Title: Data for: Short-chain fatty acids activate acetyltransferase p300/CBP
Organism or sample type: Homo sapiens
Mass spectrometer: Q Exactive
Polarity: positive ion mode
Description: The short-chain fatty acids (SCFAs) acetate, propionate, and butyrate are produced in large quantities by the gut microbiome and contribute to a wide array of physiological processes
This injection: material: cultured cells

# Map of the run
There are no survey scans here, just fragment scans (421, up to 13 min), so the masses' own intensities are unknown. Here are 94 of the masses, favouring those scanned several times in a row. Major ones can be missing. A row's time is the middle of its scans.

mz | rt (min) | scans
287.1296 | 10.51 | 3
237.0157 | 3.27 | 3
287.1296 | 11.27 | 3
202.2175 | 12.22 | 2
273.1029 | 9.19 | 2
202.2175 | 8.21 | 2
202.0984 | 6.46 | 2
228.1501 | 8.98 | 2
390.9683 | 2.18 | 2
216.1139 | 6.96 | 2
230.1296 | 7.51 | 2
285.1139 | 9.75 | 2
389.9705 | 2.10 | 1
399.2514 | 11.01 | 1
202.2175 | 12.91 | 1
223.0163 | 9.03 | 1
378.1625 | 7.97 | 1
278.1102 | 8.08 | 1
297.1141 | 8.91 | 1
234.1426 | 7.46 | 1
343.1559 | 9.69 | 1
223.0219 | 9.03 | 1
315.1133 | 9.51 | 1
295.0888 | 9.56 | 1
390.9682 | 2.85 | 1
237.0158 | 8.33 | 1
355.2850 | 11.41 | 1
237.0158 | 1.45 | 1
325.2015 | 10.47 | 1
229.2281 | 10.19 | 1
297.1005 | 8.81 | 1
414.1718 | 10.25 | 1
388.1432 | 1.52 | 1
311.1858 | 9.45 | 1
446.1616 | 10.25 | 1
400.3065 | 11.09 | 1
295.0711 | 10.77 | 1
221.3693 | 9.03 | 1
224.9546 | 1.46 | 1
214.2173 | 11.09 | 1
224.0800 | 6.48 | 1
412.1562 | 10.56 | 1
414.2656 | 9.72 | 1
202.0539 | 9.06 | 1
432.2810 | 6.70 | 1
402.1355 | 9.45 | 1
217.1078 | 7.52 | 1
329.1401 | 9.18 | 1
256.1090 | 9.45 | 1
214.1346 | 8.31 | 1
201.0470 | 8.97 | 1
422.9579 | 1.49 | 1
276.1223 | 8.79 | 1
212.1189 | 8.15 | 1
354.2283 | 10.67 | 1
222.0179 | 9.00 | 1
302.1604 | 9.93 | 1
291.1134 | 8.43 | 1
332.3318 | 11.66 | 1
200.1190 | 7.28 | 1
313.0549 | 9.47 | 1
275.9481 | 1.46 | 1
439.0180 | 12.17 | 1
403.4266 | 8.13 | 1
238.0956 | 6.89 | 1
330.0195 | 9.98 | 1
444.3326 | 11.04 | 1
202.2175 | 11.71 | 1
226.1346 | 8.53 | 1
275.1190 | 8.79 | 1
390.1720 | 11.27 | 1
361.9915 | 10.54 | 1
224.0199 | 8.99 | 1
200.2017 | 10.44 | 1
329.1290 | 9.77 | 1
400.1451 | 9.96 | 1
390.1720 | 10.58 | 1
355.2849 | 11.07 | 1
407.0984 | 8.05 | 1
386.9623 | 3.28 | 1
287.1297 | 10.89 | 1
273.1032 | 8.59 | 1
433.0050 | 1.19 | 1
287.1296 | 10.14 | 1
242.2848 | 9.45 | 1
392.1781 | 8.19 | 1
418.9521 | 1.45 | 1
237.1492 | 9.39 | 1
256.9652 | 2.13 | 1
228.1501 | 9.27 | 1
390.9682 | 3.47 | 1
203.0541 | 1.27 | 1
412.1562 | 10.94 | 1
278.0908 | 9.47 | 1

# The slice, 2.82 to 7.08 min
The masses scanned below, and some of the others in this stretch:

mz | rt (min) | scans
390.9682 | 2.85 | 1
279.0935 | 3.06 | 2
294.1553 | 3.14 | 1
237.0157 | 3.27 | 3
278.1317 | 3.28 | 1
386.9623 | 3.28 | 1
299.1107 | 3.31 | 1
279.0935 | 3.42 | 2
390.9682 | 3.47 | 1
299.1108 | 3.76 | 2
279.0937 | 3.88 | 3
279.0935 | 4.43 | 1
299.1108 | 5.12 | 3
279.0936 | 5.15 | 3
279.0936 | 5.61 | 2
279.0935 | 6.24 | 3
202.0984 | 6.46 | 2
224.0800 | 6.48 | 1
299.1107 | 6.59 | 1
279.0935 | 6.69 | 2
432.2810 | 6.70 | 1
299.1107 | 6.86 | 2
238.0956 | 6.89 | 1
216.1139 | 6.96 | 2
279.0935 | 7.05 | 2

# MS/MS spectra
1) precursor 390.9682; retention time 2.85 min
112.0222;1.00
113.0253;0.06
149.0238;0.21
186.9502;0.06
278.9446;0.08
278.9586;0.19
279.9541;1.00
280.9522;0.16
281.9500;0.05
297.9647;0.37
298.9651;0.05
Likely inorganic or metal-containing ion.

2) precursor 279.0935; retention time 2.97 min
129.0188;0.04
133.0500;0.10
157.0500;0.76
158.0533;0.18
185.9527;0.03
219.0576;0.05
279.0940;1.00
Best ion formula, uncertain: C18H16OP+.

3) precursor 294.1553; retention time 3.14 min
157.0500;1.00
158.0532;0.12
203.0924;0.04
[M+NH4]+ of C12H20O7, probably Triethyl citrate, CCOC(=O)CC(O)(CC(=O)OCC)C(=O)OCC.
Possible structures for C12H20O7 [M+NH4]+ (probability):
  Triethyl citrate, CCOC(=O)CC(O)(CC(=O)OCC)C(=O)OCC 0.86
  other 0.14
Assigned peaks:
  m/z 203.0924 C9H15O5+

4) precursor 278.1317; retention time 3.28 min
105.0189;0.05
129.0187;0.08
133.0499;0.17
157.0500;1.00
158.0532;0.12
[M+H]+ of C12H20O7; best candidate, uncertain: Triethyl citrate, CCOC(=O)CC(O)(CC(=O)OCC)C(=O)OCC. What was isolated is the M+1 isotope of that ion.

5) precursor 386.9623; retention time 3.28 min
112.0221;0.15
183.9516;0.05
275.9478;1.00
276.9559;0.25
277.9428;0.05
Likely inorganic or metal-containing ion.

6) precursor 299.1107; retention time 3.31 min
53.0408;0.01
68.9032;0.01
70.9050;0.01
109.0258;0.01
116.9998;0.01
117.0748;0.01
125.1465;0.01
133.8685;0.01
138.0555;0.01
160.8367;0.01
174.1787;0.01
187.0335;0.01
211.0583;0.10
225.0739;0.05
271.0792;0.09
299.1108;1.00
[M+Na]+ of C12H20O7; best candidate, uncertain: Triethyl citrate, CCOC(=O)CC(O)(CC(=O)OCC)C(=O)OCC. This scan alone may not settle the call.
Possible structures for C12H20O7 [M+Na]+ (probability):
  Triethyl citrate, CCOC(=O)CC(O)(CC(=O)OCC)C(=O)OCC 0.57
  other 0.43
Assigned peaks:
  m/z 109.0258 C4H6NaO2+
  m/z 211.0583 C8H12NaO5+
  m/z 225.0739 C9H14NaO5+
  m/z 271.0792 C10H16NaO7+
  m/z 299.1108 C12H20NaO7+ precursor

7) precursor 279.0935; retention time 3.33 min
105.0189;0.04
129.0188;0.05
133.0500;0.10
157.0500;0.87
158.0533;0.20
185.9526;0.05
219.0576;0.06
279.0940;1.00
Best ion formula, uncertain: C18H16OP+. Much of the strong signal is not assigned to this ion.

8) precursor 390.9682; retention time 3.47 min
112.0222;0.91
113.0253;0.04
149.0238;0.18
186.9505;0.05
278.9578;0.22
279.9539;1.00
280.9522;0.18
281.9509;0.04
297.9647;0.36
Likely inorganic or metal-containing ion.

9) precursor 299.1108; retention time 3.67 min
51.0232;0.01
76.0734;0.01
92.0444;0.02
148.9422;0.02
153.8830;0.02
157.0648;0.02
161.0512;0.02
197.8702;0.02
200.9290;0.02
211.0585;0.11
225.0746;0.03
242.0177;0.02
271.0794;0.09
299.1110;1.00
[M+Na]+ of C12H20O7, probably Triethyl citrate, CCOC(=O)CC(O)(CC(=O)OCC)C(=O)OCC. Class: Carboxylic acids and derivatives.
Possible structures for C12H20O7 [M+Na]+ (probability):
  Triethyl citrate, CCOC(=O)CC(O)(CC(=O)OCC)C(=O)OCC 0.87
  other 0.13
Assigned peaks:
  m/z 51.0232 C4H3+
  m/z 211.0585 C8H12NaO5+
  m/z 225.0746 C9H14NaO5+
  m/z 271.0794 C10H16NaO7+
  m/z 299.1110 C12H20NaO7+ precursor

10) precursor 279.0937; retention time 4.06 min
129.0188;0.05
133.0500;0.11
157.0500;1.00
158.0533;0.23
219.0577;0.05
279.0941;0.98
Best ion formula, uncertain: C18H16OP+. Much of the strong signal is not assigned to this ion.

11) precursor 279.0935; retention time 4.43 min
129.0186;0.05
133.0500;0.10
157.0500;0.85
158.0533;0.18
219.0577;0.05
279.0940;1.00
Best ion formula, uncertain: C18H16OP+. Much of the strong signal is not assigned to this ion.

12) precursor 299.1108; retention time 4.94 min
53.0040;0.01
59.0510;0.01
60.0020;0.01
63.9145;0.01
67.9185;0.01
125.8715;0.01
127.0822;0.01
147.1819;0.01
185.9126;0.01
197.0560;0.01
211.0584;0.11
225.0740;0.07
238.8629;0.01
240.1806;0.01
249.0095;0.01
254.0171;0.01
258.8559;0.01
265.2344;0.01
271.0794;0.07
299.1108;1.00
[M+Na]+ of C12H20O7, probably Triethyl citrate, CCOC(=O)CC(O)(CC(=O)OCC)C(=O)OCC. This scan alone may not settle the call.
Possible structures for C12H20O7 [M+Na]+ (probability):
  Triethyl citrate, CCOC(=O)CC(O)(CC(=O)OCC)C(=O)OCC 0.84
  other 0.16
Assigned peaks:
  m/z 211.0584 C8H12NaO5+
  m/z 225.0740 C9H14NaO5+
  m/z 271.0794 C10H16NaO7+
  m/z 299.1108 C12H20NaO7+ precursor

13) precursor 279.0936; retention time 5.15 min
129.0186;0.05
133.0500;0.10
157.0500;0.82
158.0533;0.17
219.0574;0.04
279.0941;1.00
Best ion formula, uncertain: C18H16OP+.

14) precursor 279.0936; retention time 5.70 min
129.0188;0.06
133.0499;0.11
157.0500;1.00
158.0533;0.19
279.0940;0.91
Best ion formula, uncertain: C18H16OP+. Much of the strong signal is not assigned to this ion.

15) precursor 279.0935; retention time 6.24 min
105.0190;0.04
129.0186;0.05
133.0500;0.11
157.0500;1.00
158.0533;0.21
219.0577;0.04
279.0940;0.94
Best ion formula, uncertain: C18H16OP+. Much of the strong signal is not assigned to this ion.

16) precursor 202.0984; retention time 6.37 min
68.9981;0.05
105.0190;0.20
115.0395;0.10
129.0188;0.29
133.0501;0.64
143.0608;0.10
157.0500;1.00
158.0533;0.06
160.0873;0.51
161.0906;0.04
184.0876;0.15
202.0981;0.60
Neutral losses: H2O to 184.0876, C2H2O to 160.0873. Fragments with one fitting formula: 160.0873 C9H10N3+, 143.0608 C9H7N2+.

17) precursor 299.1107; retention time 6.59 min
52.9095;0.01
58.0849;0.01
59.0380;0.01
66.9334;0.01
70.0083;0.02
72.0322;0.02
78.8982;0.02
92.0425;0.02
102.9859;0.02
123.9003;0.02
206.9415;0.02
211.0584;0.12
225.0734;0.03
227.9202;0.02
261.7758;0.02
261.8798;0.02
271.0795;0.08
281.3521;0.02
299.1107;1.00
[M+Na]+ of C12H20O7; a weak lead is Triethyl citrate, CCOC(=O)CC(O)(CC(=O)OCC)C(=O)OCC or something close to it.

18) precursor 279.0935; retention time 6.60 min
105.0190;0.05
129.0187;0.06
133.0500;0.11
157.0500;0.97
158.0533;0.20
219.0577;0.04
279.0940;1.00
Best ion formula, uncertain: C18H16OP+. Much of the strong signal is not assigned to this ion.

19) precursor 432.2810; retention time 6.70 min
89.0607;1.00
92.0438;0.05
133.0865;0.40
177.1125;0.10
[M+NH4]+ of C18H38O10, probably Nonaethylene glycol, OCCOCCOCCOCCOCCOCCOCCOCCOCCO.
Possible structures for C18H38O10 [M+NH4]+ (probability):
  Nonaethylene glycol, OCCOCCOCCOCCOCCOCCOCCOCCOCCO 0.86
  other 0.14
Assigned peaks:
  m/z 89.0607 C4H9O2+ (*CCOCCO)
  m/z 133.0865 C6H13O3+ (*CCOCCOCCO)
  m/z 177.1125 C8H17O4+ (*CCOCCOCCOCCO)

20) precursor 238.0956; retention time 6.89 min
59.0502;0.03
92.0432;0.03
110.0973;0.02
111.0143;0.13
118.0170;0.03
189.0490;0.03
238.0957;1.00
Ion formula C12H13N3NaO+; adduct and structure open. This ion alone may not settle the call.

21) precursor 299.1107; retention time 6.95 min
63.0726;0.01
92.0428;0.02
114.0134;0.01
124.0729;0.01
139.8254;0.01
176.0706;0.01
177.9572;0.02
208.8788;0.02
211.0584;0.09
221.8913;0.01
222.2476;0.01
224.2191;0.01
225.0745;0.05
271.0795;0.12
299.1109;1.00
[M+Na]+ of C12H20O7; best candidate, uncertain: Triethyl citrate, CCOC(=O)CC(O)(CC(=O)OCC)C(=O)OCC. Class: Carboxylic acids and derivatives. This scan alone may not settle the call.
Possible structures for C12H20O7 [M+Na]+ (probability):
  Triethyl citrate, CCOC(=O)CC(O)(CC(=O)OCC)C(=O)OCC 0.51
  other 0.49
Assigned peaks:
  m/z 211.0584 C8H12NaO5+
  m/z 225.0745 C9H14NaO5+
  m/z 271.0795 C10H16NaO7+
  m/z 299.1109 C12H20NaO7+ precursor

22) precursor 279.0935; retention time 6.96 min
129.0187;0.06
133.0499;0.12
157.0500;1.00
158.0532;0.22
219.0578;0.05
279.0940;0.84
Best ion formula, uncertain: C18H16OP+. Much of the strong signal is not assigned to this ion.

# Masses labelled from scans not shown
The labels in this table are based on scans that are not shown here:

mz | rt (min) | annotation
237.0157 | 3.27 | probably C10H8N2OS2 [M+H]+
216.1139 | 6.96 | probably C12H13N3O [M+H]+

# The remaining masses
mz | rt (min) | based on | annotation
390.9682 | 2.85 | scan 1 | probably an inorganic or metal-containing ion
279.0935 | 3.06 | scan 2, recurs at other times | tentatively C18H16OP+ (perhaps background, or a peak's tail)
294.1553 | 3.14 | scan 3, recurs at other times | likely Triethyl citrate, C12H20O7 [M+NH4]+, usually a lab contaminant (perhaps background, or a peak's tail)
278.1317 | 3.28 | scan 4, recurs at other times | perhaps an isotope peak of C12H21O7+ (perhaps background, or a peak's tail)
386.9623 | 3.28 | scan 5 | probably an inorganic or metal-containing ion
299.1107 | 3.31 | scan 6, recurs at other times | tentatively Triethyl citrate, C12H20O7 [M+Na]+, usually a lab contaminant (perhaps background, or a peak's tail)
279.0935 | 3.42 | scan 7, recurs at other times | tentatively C18H16OP+ (the spectrum may be mixed) (perhaps background, or a peak's tail)
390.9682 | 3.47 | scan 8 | probably an inorganic or metal-containing ion
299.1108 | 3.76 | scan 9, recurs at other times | likely Triethyl citrate, C12H20O7 [M+Na]+, usually a lab contaminant (perhaps background, or a peak's tail)
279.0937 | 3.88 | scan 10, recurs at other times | tentatively C18H16OP+ (the spectrum may be mixed) (perhaps background, or a peak's tail)
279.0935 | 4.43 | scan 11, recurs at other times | tentatively C18H16OP+ (the spectrum may be mixed) (perhaps background, or a peak's tail)
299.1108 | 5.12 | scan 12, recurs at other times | likely Triethyl citrate, C12H20O7 [M+Na]+, usually a lab contaminant (perhaps background, or a peak's tail)
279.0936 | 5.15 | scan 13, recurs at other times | tentatively C18H16OP+ (perhaps background, or a peak's tail)
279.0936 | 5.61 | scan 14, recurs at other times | tentatively C18H16OP+ (the spectrum may be mixed) (perhaps background, or a peak's tail)
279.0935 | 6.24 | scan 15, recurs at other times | tentatively C18H16OP+ (the spectrum may be mixed) (perhaps background, or a peak's tail)
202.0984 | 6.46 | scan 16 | unknown
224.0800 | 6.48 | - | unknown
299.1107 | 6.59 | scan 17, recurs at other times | tentatively Triethyl citrate or an isomer, C12H20O7 [M+Na]+, usually a lab contaminant (perhaps background, or a peak's tail)
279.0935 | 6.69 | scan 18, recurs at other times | tentatively C18H16OP+ (the spectrum may be mixed) (perhaps background, or a peak's tail)
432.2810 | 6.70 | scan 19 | likely Nonaethylene glycol, C18H38O10 [M+NH4]+, usually a lab contaminant
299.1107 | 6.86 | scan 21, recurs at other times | tentatively Triethyl citrate, C12H20O7 [M+Na]+, usually a lab contaminant (perhaps background, or a peak's tail)
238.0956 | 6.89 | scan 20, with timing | probably [M+Na]+ of the molecule that gives 216.1139 (C12H13N3O)
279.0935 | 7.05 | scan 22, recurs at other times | tentatively C18H16OP+ (the spectrum may be mixed) (perhaps background, or a peak's tail)

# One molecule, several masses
- At 6.96 min, 2 masses probably come from one molecule, C12H13N3O: 216.1139 [M+H]+ and 238.0956 [M+Na]+.